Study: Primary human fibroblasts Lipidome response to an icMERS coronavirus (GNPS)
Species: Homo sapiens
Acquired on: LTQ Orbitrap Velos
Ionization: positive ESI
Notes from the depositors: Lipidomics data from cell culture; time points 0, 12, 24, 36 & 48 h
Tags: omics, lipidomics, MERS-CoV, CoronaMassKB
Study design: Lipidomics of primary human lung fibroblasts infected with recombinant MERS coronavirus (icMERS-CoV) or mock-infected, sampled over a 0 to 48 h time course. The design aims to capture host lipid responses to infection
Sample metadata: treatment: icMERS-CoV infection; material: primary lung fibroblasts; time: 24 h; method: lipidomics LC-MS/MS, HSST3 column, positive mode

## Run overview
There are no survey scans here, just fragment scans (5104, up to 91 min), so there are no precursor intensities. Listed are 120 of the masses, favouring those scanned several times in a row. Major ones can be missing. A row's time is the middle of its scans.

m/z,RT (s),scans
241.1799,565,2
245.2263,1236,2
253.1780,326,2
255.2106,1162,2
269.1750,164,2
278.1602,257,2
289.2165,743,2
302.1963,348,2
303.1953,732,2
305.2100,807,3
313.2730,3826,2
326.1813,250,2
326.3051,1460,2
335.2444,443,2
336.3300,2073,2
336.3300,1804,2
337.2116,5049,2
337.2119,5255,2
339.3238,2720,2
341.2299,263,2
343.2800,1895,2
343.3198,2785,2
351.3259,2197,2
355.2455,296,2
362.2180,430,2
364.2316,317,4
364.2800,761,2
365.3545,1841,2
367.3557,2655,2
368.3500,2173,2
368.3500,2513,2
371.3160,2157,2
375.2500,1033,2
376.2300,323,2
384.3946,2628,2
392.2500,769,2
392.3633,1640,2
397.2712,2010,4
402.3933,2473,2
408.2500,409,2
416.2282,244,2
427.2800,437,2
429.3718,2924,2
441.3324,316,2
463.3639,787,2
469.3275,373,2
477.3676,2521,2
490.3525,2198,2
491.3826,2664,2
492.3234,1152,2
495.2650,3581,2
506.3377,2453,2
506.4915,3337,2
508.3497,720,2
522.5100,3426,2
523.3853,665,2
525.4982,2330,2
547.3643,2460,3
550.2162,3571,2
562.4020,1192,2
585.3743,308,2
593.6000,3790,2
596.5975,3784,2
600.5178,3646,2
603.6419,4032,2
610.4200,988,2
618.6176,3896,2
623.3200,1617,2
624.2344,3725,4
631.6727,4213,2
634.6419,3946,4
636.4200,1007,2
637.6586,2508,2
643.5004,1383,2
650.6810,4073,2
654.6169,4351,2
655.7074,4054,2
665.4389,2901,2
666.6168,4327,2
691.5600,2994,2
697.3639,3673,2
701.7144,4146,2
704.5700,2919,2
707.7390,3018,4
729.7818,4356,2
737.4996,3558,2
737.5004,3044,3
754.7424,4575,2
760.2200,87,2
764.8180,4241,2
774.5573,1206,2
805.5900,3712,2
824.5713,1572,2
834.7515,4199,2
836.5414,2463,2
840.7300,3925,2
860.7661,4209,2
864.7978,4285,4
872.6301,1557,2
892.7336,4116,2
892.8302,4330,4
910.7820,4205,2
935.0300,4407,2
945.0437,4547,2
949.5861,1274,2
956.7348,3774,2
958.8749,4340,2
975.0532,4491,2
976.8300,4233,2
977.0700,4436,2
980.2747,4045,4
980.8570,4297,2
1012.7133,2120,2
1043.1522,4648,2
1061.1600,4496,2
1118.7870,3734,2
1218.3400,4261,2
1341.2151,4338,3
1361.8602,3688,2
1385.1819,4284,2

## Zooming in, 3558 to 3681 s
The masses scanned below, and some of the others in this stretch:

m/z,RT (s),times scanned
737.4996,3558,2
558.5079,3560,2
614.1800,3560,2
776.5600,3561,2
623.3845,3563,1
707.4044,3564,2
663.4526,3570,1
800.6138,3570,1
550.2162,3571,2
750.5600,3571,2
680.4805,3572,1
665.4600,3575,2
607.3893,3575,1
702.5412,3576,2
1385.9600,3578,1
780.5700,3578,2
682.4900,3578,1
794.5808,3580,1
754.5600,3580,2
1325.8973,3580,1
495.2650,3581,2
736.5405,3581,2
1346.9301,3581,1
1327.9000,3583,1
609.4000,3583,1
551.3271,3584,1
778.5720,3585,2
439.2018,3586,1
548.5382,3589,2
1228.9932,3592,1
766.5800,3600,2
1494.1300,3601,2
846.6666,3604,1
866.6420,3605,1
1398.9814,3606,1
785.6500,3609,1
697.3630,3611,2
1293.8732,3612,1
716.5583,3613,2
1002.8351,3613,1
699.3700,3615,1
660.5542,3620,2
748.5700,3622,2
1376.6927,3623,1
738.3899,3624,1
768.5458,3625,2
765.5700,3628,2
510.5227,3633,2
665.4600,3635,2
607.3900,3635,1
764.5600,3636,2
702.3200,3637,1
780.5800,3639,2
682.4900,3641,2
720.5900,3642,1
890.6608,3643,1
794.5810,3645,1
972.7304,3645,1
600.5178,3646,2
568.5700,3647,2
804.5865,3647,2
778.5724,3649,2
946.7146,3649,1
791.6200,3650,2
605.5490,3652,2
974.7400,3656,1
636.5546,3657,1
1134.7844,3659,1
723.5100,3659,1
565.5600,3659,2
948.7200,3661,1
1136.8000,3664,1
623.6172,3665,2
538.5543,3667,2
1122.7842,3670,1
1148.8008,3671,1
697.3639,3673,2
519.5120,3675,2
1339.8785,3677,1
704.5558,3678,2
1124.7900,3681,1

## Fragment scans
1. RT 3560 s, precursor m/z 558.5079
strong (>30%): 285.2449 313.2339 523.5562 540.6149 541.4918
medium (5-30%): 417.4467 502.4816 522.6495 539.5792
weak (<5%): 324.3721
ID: Best ion formula, uncertain: C33H68NO5+.

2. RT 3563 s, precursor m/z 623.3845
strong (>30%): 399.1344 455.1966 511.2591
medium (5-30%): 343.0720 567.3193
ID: Candidate ion formulas, none certain: C38H56O5P+, score 0.13. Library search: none.

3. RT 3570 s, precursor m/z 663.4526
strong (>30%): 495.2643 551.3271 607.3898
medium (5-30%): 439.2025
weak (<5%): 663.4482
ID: Likely Tris(2,4-di-tert-butylphenyl)phosphate, CC(C)(C)c1ccc(OP(=O)(Oc2ccc(C(C)(C)C)cc2C(C)(C)C)Oc2ccc(C(C)(C)C)cc2C(C)(C)C)c(C(C)(C)C)c1 or a close isomer (C42H63O4P, [M+H]+). Estimated probability 0.75.
Peak formulas, by exact mass:
m/z 439.2025 C26H32O4P+
m/z 495.2643 C30H40O4P+
m/z 551.3271 C34H48O4P+
m/z 607.3898 C38H56O4P+ loss of C4H8
m/z 663.4482 C42H64O4P+ precursor
Candidates for C42H63O4P [M+H]+, with the chance of each:
Tris(2,4-di-tert-butylphenyl)phosphate, CC(C)(C)c1ccc(OP(=O)(Oc2ccc(C(C)(C)C)cc2C(C)(C)C)Oc2ccc(C(C)(C)C)cc2C(C)(C)C)c(C(C)(C)C)c1, p=0.40
tris(3,5-ditert-butylphenyl) phosphate, CC(C)(C)c1cc(OP(=O)(Oc2cc(C(C)(C)C)cc(C(C)(C)C)c2)Oc2cc(C(C)(C)C)cc(C(C)(C)C)c2)cc(C(C)(C)C)c1, p=0.04
not listed, p=0.56

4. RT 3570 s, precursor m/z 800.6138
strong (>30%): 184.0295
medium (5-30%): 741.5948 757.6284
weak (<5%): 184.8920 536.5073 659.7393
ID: Best ion formula, uncertain: C45H87NO8P+. Estimated probability 0.65.

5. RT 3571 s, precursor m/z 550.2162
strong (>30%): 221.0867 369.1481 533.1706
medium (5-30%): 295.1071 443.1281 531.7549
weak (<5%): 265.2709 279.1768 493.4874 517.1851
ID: Reads as siloxane background ion. This scan alone may not settle the call. Estimated probability 0.93.

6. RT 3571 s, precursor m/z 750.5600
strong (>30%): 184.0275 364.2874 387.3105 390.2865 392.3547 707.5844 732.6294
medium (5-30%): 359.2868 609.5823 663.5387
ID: Candidate ion formulas, none certain: C40H81NO9P+, score 0.31. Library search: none.

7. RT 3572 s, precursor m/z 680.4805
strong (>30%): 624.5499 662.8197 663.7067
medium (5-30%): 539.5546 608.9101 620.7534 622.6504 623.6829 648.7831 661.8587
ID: Best ion formula, uncertain: C42H67NO4P+. Another ion of the same compound would help confirm this. Some main peaks are unassigned, so the spectrum may be mixed.

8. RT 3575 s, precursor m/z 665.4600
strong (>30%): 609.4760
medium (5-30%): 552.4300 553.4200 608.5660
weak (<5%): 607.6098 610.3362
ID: Best ion formula, uncertain: C42H64O4P+. What was isolated is the M+2 isotope of that ion.

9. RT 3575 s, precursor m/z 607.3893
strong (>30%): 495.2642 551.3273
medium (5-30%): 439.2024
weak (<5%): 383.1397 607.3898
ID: Likely formula C38H55O4P ([M+H]+, ion C38H56O4P+). Estimated probability 0.88.
Peak formulas, by exact mass:
m/z 439.2024 C26H32O4P+
m/z 495.2642 C30H40O4P+
m/z 551.3273 C34H48O4P+ loss of C4H8
m/z 607.3898 C38H56O4P+ precursor
Candidates for C38H55O4P [M+H]+, with the chance of each:
CC(C)(C)c1ccc(OP(=O)(Oc2ccc(C(C)(C)C)cc2C(C)(C)C)Oc2ccc(C(C)(C)C)cc2C(C)(C)C)cc1 (in silico), p=0.16
(2-tert-butylphenyl) bis(2,4-ditert-butylphenyl) phosphate, CC(C)(C)c1ccc(OP(=O)(Oc2ccccc2C(C)(C)C)Oc2ccc(C(C)(C)C)cc2C(C)(C)C)c(C(C)(C)C)c1, p=0.04
not listed, p=0.80

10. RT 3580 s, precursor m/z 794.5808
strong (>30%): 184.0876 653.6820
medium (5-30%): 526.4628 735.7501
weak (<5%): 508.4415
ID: Best ion formula, uncertain: C44H86KNO6P+. Another ion of the same compound would help confirm this. Some main peaks are unassigned, so the spectrum may be mixed.

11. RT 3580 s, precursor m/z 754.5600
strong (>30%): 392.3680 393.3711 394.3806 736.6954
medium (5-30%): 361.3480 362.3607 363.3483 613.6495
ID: Best ion formula, uncertain: C39H81NO10P+. Estimated probability 0.55.
Peak formulas, by exact mass:
m/z 361.3480 C25H45O+
m/z 393.3711 C26H49O2+

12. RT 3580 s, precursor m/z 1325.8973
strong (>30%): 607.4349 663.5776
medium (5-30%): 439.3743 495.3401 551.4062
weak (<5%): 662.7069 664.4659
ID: Best ion formula, uncertain: C84H127O8P2+. Another ion of the same compound would help confirm this. Some main peaks are unassigned, so the spectrum may be mixed.

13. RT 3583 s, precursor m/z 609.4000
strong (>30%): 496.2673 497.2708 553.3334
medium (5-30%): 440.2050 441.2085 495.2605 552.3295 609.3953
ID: Candidate ion formulas, none certain: C34H57O9+, score 0.17. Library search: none.

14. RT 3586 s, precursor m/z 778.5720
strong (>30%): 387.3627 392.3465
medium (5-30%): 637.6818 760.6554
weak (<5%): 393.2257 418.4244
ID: The ion is C45H81NO7P+. This scan alone may not settle the call. Estimated probability 0.98.
Peak formulas, by exact mass:
m/z 387.3627 C27H47O+

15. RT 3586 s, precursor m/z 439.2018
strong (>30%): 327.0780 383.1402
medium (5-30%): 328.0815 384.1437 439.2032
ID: Likely formula C26H31O4P ([M+H]+, ion C26H32O4P+). Estimated probability 0.78.
Peak formulas, by exact mass:
m/z 327.0780 C18H16O4P+
m/z 383.1402 C22H24O4P+ loss of C4H8
m/z 439.2032 C26H32O4P+ precursor

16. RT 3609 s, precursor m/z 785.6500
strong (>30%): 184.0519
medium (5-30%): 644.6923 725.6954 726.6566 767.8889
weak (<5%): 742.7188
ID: Likely the lipid SM 40:2;O2 (C45H89N2O6P, [M+H]+). Estimated probability 0.71.

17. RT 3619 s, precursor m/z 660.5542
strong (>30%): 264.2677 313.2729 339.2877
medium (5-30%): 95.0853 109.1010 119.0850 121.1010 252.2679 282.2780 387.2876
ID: The ion is C41H74NO5+. Estimated probability 0.98.
Peak formulas, by exact mass:
m/z 95.0853 C7H11+
m/z 109.1010 C8H13+
m/z 119.0850 C9H11+
m/z 121.1010 C9H13+
m/z 252.2679 C17H34N+
m/z 264.2677 C18H34N+
m/z 282.2780 C18H36NO+
m/z 313.2729 C19H37O3+
m/z 339.2877 C21H39O3+
m/z 387.2876 C25H39O3+

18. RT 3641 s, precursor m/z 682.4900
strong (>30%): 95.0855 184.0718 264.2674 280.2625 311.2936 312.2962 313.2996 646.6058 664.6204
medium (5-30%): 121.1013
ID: By mass alone: 121.1013 C9H13+, 95.0855 C7H11+. No formula scored well. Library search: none.

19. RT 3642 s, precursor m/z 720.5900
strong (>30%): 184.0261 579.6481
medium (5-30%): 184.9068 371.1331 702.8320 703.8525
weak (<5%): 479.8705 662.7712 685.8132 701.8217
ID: Best ion formula, uncertain: C40H83NO7P+. Some main peaks are unassigned, so the spectrum may be mixed.

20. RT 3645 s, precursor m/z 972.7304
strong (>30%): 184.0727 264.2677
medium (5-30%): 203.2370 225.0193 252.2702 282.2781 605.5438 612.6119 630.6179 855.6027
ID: No formula scored well. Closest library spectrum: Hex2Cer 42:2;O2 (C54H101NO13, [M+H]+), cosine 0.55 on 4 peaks; too weak to name it.

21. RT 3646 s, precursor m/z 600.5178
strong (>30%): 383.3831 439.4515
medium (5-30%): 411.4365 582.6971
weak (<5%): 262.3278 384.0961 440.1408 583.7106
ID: The ion is C35H70NO6+. This scan alone may not settle the call. Some main peaks are unassigned, so the spectrum may be mixed.

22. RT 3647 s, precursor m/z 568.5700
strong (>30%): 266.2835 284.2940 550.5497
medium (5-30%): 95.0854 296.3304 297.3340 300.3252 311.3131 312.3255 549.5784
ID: Reads as inorganic or metal-containing ion. This scan alone may not settle the call. Estimated probability 0.78.

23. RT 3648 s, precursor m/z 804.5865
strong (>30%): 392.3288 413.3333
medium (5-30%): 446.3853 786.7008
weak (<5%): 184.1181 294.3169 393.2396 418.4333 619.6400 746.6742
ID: The ion is C47H83NO7P+. This scan alone may not settle the call. Estimated probability 0.96.

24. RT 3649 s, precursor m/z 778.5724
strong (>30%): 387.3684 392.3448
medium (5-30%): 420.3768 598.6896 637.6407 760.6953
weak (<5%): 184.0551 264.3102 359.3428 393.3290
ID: The ion is C45H81NO7P+. This scan alone may not settle the call. Estimated probability 0.98.

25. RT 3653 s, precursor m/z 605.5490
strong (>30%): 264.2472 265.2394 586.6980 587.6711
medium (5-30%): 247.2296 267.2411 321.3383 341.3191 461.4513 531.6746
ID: The ion is C39H73O4+. This scan alone may not settle the call.

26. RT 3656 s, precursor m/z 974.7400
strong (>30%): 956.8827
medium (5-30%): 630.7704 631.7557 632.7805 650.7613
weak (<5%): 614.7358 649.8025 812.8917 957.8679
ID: Best ion formula, uncertain: C54H102NO13+. What was isolated is the M+2 isotope of that ion.

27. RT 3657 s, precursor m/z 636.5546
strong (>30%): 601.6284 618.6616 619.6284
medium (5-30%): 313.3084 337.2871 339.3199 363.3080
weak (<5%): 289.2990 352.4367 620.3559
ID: Reads as inorganic or metal-containing ion. This scan alone may not settle the call. Estimated probability 0.78.

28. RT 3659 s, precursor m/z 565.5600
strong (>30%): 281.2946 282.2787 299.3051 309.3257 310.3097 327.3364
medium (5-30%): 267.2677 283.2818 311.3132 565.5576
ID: Tentatively N-[2-(hexadecanoylamino)ethyl]octadecanamide, CCCCCCCCCCCCCCCCCC(=O)NCCNC(=O)CCCCCCCCCCCCCCC or a related isomer (C36H72N2O2, [M+H]+). Estimated probability 0.52. Class: Fatty Acyls.
Peak formulas, by exact mass:
m/z 267.2677 C18H35O+
m/z 281.2946 C18H37N2+
m/z 282.2787 C18H36NO+
m/z 299.3051 C18H39N2O+
m/z 309.3257 C20H41N2+
m/z 310.3097 C20H40NO+
m/z 327.3364 C20H43N2O+
Candidates for C36H72N2O2 [M+H]+, with the chance of each:
N-[2-(hexadecanoylamino)ethyl]octadecanamide, CCCCCCCCCCCCCCCCCC(=O)NCCNC(=O)CCCCCCCCCCCCCCC, p=0.42
not listed, p=0.58

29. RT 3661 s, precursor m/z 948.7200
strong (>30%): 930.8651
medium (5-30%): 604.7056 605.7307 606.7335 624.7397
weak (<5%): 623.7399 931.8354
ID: Best ion formula, uncertain: C52H100NO13+. What was isolated is the M+2 isotope of that ion.

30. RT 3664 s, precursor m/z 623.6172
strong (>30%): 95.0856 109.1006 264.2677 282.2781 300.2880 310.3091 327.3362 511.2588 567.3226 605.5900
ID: Reads as inorganic or metal-containing ion. This scan alone may not settle the call. Estimated probability 0.78.

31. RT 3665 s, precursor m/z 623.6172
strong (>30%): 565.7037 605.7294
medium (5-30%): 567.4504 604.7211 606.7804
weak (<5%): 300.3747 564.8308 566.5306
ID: Reads as inorganic or metal-containing ion. This scan alone may not settle the call. Estimated probability 0.78.

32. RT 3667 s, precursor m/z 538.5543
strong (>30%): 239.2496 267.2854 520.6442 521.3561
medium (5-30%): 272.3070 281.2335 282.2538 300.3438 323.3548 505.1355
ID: The ion is C35H72NO2+. This scan alone may not settle the call. Some main peaks are unassigned, so the spectrum may be mixed.

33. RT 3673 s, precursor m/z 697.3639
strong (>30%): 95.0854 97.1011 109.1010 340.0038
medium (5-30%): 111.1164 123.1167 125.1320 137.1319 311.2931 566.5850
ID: By mass alone: 137.1319 C10H17+, 125.1320 C9H17+, 123.1167 C9H15+, 111.1164 C8H15+, 109.1010 C8H13+, 97.1011 C7H13+, 95.0854 C7H11+. No formula scored well. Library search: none.

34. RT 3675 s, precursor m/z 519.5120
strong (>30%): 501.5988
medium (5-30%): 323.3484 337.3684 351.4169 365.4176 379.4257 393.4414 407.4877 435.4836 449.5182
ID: Best ion formula, uncertain: C35H67O2+. This scan alone may not settle the call. Some main peaks are unassigned, so the spectrum may be mixed.

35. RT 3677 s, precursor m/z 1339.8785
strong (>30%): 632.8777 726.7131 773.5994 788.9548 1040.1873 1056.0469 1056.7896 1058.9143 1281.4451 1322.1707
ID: Best ion formula, uncertain: C68H127N2O23+. Another ion of the same compound would help confirm this. Some main peaks are unassigned, so the spectrum may be mixed.

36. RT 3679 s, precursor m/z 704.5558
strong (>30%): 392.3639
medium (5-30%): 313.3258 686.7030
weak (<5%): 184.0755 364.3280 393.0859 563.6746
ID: [M+H]+ of PE O-34:1, C39H78NO7P. This scan alone may not settle the call. Estimated probability 0.93.

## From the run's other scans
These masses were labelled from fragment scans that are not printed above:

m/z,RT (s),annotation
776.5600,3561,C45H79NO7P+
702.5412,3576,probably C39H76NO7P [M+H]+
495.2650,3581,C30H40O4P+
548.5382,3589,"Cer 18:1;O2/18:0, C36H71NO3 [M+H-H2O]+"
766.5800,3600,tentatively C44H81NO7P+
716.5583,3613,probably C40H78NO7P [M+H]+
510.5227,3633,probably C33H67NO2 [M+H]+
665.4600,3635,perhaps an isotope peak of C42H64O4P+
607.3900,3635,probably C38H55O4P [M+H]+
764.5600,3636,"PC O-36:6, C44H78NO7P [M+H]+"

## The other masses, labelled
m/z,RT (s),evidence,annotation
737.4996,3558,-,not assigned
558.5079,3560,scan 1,tentatively C33H68NO5+
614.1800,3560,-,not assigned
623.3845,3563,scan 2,not assigned
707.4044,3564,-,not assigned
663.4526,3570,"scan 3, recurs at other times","likely Tris(2,4-di-tert-butylphenyl)phosphate or an isomer, C42H63O4P [M+H]+, usually a lab contaminant (perhaps background, or a peak's tail)"
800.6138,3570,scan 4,tentatively C45H87NO8P+
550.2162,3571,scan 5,probably a siloxane background ion
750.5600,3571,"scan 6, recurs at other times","not assigned (perhaps background, or a peak's tail)"
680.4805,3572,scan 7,tentatively C42H67NO4P+ (the spectrum may be mixed)
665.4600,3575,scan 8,perhaps an isotope peak of C42H64O4P+
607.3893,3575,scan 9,probably C38H55O4P [M+H]+
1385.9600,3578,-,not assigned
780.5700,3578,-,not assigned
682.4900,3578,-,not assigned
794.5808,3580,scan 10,tentatively C44H86KNO6P+ (the spectrum may be mixed)
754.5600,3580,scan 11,tentatively C39H81NO10P+
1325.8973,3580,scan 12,tentatively C84H127O8P2+ (the spectrum may be mixed)
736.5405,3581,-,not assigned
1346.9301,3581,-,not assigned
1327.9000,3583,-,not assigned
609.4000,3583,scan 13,not assigned
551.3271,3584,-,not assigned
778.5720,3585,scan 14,probably C45H81NO7P+
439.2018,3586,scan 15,probably C26H31O4P [M+H]+
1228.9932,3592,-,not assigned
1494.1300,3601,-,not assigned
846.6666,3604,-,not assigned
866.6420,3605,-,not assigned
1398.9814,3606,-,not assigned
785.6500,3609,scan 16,"likely SM 40:2;O2, C45H89N2O6P [M+H]+"
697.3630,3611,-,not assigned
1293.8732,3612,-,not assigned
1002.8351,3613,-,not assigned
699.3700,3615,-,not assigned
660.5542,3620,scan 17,C41H74NO5+
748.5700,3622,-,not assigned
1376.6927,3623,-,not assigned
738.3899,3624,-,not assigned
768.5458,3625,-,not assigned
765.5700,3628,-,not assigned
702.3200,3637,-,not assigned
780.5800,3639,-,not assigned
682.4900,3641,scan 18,not assigned
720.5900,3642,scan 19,tentatively C40H83NO7P+ (the spectrum may be mixed)
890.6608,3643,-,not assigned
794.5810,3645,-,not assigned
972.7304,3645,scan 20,not assigned
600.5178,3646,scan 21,probably C35H70NO6+ (the spectrum may be mixed)
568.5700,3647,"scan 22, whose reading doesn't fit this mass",not assigned
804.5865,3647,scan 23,probably C47H83NO7P+
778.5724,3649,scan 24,probably C45H81NO7P+
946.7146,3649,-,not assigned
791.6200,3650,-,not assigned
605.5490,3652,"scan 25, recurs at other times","probably C39H73O4+ (perhaps background, or a peak's tail)"
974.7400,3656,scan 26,perhaps an isotope peak of C54H102NO13+
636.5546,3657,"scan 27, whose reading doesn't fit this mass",not assigned
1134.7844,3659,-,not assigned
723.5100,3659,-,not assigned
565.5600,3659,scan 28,"tentatively N-[2-(hexadecanoylamino)ethyl]octadecanamide or an isomer, C36H72N2O2 [M+H]+, usually a lab contaminant"
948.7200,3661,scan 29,perhaps an isotope peak of C52H100NO13+
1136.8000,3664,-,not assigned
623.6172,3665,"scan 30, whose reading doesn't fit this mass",not assigned
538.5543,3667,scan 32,probably C35H72NO2+ (the spectrum may be mixed)
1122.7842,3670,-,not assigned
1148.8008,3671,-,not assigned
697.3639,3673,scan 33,not assigned
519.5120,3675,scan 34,tentatively C35H67O2+ (the spectrum may be mixed)
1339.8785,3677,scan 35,tentatively C68H127N2O23+ (the spectrum may be mixed)
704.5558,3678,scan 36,"likely PE O-34:1, C39H78NO7P [M+H]+"
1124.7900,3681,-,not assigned